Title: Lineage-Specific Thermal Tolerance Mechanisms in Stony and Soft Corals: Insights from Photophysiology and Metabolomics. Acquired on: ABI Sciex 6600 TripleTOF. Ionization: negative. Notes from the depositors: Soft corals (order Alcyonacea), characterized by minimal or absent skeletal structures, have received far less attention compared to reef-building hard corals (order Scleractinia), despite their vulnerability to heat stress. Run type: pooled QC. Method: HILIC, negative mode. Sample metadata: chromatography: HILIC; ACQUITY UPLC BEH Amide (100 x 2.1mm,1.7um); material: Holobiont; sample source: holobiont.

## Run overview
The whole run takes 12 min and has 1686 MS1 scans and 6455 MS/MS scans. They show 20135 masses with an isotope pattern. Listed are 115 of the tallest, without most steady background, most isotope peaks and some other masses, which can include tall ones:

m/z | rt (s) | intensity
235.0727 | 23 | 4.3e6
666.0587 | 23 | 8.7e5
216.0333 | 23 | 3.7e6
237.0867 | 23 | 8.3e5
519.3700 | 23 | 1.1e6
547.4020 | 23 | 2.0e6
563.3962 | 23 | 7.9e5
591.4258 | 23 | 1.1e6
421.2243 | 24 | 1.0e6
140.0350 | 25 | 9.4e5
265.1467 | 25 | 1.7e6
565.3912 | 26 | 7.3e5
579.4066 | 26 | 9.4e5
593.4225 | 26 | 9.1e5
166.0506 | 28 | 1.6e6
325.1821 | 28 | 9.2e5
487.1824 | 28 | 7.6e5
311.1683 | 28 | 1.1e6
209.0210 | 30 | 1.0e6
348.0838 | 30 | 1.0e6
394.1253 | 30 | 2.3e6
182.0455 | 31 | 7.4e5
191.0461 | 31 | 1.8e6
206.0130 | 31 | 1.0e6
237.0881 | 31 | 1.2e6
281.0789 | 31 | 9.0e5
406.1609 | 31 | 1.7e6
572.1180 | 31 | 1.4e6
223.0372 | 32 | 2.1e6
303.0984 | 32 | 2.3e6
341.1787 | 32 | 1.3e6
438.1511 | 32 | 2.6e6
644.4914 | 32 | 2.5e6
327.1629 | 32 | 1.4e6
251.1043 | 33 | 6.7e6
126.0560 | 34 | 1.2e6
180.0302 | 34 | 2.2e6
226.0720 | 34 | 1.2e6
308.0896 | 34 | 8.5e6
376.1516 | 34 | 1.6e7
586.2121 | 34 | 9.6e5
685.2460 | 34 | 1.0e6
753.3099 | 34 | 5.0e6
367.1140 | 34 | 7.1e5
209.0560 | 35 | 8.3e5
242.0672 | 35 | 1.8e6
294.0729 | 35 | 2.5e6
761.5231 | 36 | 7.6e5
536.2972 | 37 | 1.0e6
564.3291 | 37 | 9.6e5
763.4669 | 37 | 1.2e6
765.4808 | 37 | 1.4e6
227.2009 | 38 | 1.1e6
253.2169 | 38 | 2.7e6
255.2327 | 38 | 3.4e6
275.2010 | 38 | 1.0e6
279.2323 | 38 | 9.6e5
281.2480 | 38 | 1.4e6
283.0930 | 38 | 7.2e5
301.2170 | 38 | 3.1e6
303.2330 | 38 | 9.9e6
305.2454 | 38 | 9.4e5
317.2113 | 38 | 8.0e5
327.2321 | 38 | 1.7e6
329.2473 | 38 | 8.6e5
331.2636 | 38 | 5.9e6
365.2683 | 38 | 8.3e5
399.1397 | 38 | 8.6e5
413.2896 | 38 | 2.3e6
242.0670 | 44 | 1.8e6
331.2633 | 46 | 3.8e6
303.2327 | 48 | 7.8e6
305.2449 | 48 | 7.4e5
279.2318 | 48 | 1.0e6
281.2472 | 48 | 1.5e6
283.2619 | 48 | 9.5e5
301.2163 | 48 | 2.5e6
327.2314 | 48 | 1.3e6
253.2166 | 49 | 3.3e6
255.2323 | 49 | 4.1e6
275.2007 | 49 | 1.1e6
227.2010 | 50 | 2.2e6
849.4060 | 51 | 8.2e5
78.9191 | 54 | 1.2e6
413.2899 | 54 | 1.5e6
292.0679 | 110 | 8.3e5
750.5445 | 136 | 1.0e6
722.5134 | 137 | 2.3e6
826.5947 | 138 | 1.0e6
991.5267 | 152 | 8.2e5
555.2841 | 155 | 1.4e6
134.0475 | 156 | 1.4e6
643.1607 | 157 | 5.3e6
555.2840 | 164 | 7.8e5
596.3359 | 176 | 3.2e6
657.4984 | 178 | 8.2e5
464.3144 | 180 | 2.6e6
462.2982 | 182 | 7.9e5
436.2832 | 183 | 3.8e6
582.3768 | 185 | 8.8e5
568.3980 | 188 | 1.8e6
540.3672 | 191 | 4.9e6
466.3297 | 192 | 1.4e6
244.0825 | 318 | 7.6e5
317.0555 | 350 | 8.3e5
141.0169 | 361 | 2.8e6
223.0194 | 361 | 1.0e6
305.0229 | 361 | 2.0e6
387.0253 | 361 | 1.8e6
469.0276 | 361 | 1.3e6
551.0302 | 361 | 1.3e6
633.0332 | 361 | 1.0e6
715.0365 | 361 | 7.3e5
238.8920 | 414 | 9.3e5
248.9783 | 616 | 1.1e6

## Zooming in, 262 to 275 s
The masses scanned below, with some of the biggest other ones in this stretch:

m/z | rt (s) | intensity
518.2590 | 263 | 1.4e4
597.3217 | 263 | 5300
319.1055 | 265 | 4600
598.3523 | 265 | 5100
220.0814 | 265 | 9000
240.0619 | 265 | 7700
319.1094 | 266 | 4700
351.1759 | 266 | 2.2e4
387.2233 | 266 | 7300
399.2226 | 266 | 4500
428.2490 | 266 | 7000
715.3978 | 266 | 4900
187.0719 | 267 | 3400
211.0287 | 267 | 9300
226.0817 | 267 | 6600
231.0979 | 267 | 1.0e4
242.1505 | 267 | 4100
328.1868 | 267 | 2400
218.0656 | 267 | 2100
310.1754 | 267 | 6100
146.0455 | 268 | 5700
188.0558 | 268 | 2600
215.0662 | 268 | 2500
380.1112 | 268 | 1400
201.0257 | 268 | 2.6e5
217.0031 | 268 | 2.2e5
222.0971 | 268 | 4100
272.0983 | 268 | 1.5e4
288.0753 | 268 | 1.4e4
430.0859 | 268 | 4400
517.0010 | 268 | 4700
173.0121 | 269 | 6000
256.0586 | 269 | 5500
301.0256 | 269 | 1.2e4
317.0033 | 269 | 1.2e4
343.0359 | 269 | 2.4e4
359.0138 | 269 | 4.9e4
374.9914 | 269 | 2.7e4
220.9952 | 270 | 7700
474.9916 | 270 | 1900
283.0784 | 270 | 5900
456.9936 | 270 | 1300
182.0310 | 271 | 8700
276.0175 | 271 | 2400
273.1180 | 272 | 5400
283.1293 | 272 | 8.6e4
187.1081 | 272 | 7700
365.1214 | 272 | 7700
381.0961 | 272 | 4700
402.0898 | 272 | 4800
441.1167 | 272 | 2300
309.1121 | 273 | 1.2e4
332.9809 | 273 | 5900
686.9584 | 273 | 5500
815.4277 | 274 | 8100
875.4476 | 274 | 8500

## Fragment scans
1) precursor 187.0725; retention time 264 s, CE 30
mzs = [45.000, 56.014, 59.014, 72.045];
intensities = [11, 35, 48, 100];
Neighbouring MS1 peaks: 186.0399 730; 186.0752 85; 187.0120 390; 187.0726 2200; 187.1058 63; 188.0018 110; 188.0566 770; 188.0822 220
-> Likely formula C7H12N2O4 ([M-H]-, ion C7H11N2O4-).
Assigned peaks: m/z 45.000 CHO2-; m/z 56.014 C2H2NO-; m/z 59.014 C2H3O2-; m/z 72.045 C3H6NO-
Possible structures for C7H12N2O4 [M-H]- (probability): 3-[[3-(methylamino)-3-oxopropyl]amino]-3-oxopropanoic acid, CNC(=O)CCNC(=O)CC(=O)O, p=28%; none of these, p=72%

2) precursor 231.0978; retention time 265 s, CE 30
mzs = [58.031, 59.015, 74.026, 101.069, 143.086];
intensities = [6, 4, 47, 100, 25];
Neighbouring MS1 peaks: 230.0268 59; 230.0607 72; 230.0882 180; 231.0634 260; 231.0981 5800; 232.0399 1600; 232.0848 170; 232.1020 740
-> Tentative composition C9H15N2O5-. A better scan would help confirm this.

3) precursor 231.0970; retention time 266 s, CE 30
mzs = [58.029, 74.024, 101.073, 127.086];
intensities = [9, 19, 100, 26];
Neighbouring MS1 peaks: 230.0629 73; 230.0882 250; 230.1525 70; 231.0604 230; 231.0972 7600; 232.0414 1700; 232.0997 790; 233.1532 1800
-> Tentative composition C9H15N2O5-. Class: Carboxylic acids and derivatives.
Assigned peaks: m/z 58.029 C2H4NO-; m/z 74.024 C2H4NO2-; m/z 101.073 C4H9N2O-

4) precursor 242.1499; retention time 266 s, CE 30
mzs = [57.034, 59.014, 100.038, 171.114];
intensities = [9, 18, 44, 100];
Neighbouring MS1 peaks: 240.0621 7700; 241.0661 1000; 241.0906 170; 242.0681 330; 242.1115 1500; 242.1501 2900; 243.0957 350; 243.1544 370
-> Tentative composition C11H20N3O3-.
Assigned peaks: m/z 57.034 C3H5O-; m/z 59.014 C2H3O2-; m/z 171.114 C8H15N2O2-

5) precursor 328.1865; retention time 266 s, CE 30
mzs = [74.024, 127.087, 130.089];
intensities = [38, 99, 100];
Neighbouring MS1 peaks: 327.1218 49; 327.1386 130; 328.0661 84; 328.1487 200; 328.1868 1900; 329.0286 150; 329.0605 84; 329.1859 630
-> Tentative composition C15H26N3O5-.
Assigned peaks: m/z 74.024 C2H4NO2-; m/z 127.087 C6H11N2O-; m/z 130.089 C6H12NO2-

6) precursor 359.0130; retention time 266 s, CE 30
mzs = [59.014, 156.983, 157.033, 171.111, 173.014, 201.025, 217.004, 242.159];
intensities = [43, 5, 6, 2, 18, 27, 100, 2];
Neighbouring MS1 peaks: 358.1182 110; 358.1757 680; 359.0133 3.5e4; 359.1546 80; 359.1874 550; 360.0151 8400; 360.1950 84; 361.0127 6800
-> Fragments with one fitting formula: 59.014 C2H3O2-. Ranked ion formulas (unconfirmed): C11H11N4O6S2-, score 0.15.

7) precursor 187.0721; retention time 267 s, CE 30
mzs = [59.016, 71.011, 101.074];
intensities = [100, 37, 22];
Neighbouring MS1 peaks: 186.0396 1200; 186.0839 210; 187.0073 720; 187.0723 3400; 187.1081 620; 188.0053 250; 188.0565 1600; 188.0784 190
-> Likely formula C7H12N2O4 ([M-H]-, ion C7H11N2O4-). Much of the strong signal is not assigned to this ion.

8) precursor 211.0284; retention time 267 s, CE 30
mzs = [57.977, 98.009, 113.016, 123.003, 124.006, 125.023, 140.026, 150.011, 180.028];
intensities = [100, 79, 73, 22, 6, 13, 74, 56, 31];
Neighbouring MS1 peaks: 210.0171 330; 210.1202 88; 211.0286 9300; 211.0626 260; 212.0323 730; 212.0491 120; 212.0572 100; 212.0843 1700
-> Tentative composition C7H7N4O2S-. A better scan would help confirm this. Much of the strong signal is not assigned to this ion.

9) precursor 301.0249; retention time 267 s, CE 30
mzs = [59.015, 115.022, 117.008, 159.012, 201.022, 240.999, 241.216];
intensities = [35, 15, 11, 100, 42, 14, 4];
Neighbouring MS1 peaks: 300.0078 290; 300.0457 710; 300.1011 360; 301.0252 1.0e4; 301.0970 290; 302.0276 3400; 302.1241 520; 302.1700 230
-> Fragments with one fitting formula: 59.015 C2H3O2-.

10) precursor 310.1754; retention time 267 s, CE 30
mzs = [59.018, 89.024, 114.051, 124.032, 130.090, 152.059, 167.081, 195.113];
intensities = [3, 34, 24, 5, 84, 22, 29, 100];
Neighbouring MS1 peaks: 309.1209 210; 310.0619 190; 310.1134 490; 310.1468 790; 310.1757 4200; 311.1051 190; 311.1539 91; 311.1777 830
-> [M-H]- of C15H25N3O4; probably Val-pro-pro, CC(C)C(N)C(=O)N1CCCC1C(=O)N1CCCC1C(=O)O or a near isomer.
Assigned peaks: m/z 89.024 C3H5O3-; m/z 195.113 C10H15N2O2-

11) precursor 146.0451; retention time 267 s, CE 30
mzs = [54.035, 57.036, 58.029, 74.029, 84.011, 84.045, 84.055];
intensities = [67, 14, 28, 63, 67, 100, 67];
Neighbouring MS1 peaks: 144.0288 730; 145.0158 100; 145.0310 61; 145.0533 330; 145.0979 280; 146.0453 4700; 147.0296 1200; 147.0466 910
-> Fragments with one fitting formula: 58.029 C2H4NO-, 57.036 C3H5O-, 54.035 C3H4N-.

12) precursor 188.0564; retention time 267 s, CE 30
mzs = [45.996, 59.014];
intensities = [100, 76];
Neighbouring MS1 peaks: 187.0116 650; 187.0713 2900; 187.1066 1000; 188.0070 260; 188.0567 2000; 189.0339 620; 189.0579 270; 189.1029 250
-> Ion formula C7H10NO5-; adduct and structure open. This ion alone may not settle the call. Much of the strong signal is not assigned to this ion.

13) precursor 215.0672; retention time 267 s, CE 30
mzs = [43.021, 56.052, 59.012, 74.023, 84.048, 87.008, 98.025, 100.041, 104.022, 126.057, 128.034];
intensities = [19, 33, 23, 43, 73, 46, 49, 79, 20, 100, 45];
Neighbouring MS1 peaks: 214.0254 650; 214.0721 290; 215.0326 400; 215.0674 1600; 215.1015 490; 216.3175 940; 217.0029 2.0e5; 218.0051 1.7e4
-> Tentative composition C8H11N2O5-.
Assigned peaks: m/z 56.052 C3H6N-; m/z 87.008 C3H3O3-; m/z 98.025 C4H4NO2-; m/z 100.041 C4H6NO2-; m/z 126.057 C6H8NO2-; m/z 128.034 C5H6NO3-

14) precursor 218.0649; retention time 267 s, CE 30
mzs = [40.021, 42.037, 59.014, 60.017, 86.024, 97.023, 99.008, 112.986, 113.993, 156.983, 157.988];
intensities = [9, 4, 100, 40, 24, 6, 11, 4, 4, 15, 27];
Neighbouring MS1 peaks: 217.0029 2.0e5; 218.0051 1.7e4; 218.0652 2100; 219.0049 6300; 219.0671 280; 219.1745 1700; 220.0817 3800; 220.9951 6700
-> Fragments with one fitting formula: 86.024 C3H4NO2-, 59.014 C2H3O2-. The spectrum may be mixed.

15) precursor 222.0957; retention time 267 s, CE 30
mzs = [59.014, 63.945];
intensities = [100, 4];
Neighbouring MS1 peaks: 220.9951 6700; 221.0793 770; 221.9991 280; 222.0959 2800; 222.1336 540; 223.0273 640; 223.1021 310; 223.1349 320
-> Ion formula C8H16NO6-; adduct and structure open. A better scan would help confirm this.
Assigned peaks: m/z 59.014 C2H3O2-

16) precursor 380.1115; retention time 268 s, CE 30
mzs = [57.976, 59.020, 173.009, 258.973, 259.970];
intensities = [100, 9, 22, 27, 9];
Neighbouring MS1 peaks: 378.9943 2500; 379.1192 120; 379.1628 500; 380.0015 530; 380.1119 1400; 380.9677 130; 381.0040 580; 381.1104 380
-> Ranked ion formulas (unconfirmed): C13H22N3O8S-, score 0.10.

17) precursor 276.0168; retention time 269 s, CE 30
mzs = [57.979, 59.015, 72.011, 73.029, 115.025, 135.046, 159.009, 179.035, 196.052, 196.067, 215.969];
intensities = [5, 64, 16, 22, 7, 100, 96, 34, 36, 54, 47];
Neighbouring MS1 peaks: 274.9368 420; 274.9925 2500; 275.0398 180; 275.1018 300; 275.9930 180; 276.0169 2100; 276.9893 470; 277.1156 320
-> Tentative composition C9H10NO7S-. A better scan would help confirm this. Much of the strong signal is not assigned to this ion.

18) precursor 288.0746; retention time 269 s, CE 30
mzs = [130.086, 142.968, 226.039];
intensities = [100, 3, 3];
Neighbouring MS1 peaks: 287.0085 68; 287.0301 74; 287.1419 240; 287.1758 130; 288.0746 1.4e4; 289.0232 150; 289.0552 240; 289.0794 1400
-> Ranked ion formulas (unconfirmed): C8H18NO8S-, score 0.32; C8H20NO6P2-, score 0.08.

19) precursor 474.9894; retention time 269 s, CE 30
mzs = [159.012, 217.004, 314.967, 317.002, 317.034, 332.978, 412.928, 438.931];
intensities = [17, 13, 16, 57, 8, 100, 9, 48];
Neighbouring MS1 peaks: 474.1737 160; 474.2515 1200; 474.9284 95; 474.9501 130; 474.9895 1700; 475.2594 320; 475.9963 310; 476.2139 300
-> Likely inorganic or metal-containing ion. A better scan would help confirm this.

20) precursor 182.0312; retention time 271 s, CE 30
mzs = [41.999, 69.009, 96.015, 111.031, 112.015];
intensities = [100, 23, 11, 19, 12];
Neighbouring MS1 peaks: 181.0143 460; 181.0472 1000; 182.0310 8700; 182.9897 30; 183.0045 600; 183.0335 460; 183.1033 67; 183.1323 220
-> Likely formula C5H5N5O3 ([M-H]-, ion C5H4N5O3-).
Assigned peaks: m/z 41.999 CNO-; m/z 69.009 C2HN2O-; m/z 112.015 C3H2N3O2-
Possible structures for C5H5N5O3 [M-H]- (probability): Spiroiminodihydantoin, NC1=NC2(NC(=O)NC2=O)C(=O)N1, p=23%; 5-amino-3,7-dihydropurine-2,6,8-trione, NC12NC(=O)N=C1NC(=O)NC2=O, p=12%; 2-amino-4-hydroxy-1,9-dihydropurine-6,8-dione, NC1=NC2(O)NC(=O)N=C2C(=O)N1, p=5%; none of these, p=60%

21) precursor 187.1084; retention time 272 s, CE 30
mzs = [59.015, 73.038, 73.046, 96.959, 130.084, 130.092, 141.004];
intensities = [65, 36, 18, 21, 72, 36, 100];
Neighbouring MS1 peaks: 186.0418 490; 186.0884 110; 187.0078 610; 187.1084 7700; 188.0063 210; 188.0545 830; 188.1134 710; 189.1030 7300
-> Tentative composition C8H15N2O3-. A better scan would help confirm this. Much of the strong signal is not assigned to this ion.

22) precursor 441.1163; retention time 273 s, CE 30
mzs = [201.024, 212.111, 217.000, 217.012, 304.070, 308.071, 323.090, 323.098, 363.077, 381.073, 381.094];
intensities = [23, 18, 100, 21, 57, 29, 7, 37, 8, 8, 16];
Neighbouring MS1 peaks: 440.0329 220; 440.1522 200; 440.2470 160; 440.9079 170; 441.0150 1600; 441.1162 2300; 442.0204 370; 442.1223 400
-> Neutral losses: C2H4O2 to 381.094. Ranked ion formulas (unconfirmed): C17H22N4O8P-, score 0.14.

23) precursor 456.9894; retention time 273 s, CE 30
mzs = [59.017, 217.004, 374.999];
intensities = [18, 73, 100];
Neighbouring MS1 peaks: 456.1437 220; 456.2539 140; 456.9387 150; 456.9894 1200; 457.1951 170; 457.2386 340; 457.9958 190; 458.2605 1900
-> Likely metal adduct ion.

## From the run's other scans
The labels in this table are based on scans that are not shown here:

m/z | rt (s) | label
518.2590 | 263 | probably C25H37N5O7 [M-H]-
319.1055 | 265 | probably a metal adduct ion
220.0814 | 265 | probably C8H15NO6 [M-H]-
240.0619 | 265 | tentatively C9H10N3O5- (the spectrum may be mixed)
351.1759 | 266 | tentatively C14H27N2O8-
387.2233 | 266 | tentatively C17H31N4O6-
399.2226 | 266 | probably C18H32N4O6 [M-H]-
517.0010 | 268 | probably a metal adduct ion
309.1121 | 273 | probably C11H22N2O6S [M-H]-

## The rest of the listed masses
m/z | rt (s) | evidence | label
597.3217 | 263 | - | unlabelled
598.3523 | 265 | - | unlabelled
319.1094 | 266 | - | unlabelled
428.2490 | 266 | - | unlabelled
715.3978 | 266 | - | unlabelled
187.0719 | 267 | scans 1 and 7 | probably C7H12N2O4 [M-H]-
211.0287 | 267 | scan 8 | tentatively C7H7N4O2S- (the spectrum may be mixed)
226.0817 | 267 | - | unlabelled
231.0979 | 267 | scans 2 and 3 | tentatively C9H15N2O5-
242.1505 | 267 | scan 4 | tentatively C11H20N3O3-
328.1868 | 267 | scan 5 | tentatively C15H26N3O5-
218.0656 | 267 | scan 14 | unlabelled
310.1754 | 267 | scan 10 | likely Val-pro-pro or an isomer, C15H25N3O4 [M-H]-
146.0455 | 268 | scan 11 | unlabelled
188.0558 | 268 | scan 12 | probably C7H10NO5- (the spectrum may be mixed)
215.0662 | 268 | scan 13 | tentatively C8H11N2O5-
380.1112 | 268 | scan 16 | unlabelled
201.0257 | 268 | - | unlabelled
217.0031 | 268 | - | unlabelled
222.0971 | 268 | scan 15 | probably C8H16NO6-
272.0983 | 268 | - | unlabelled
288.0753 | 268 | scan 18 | unlabelled
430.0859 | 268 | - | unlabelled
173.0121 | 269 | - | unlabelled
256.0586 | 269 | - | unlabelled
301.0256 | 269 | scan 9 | unlabelled
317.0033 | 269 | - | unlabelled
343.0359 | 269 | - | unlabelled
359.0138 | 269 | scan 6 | unlabelled
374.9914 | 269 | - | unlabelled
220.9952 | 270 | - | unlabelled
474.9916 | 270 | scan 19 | probably an inorganic or metal-containing ion
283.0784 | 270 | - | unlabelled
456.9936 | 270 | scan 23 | probably a metal adduct ion
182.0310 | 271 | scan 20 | probably C5H5N5O3 [M-H]-
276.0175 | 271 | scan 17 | tentatively C9H10NO7S- (the spectrum may be mixed)
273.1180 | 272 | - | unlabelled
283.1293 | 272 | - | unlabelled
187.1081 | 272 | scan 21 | tentatively C8H15N2O3- (the spectrum may be mixed)
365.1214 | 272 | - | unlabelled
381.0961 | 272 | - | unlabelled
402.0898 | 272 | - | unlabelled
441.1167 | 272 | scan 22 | unlabelled
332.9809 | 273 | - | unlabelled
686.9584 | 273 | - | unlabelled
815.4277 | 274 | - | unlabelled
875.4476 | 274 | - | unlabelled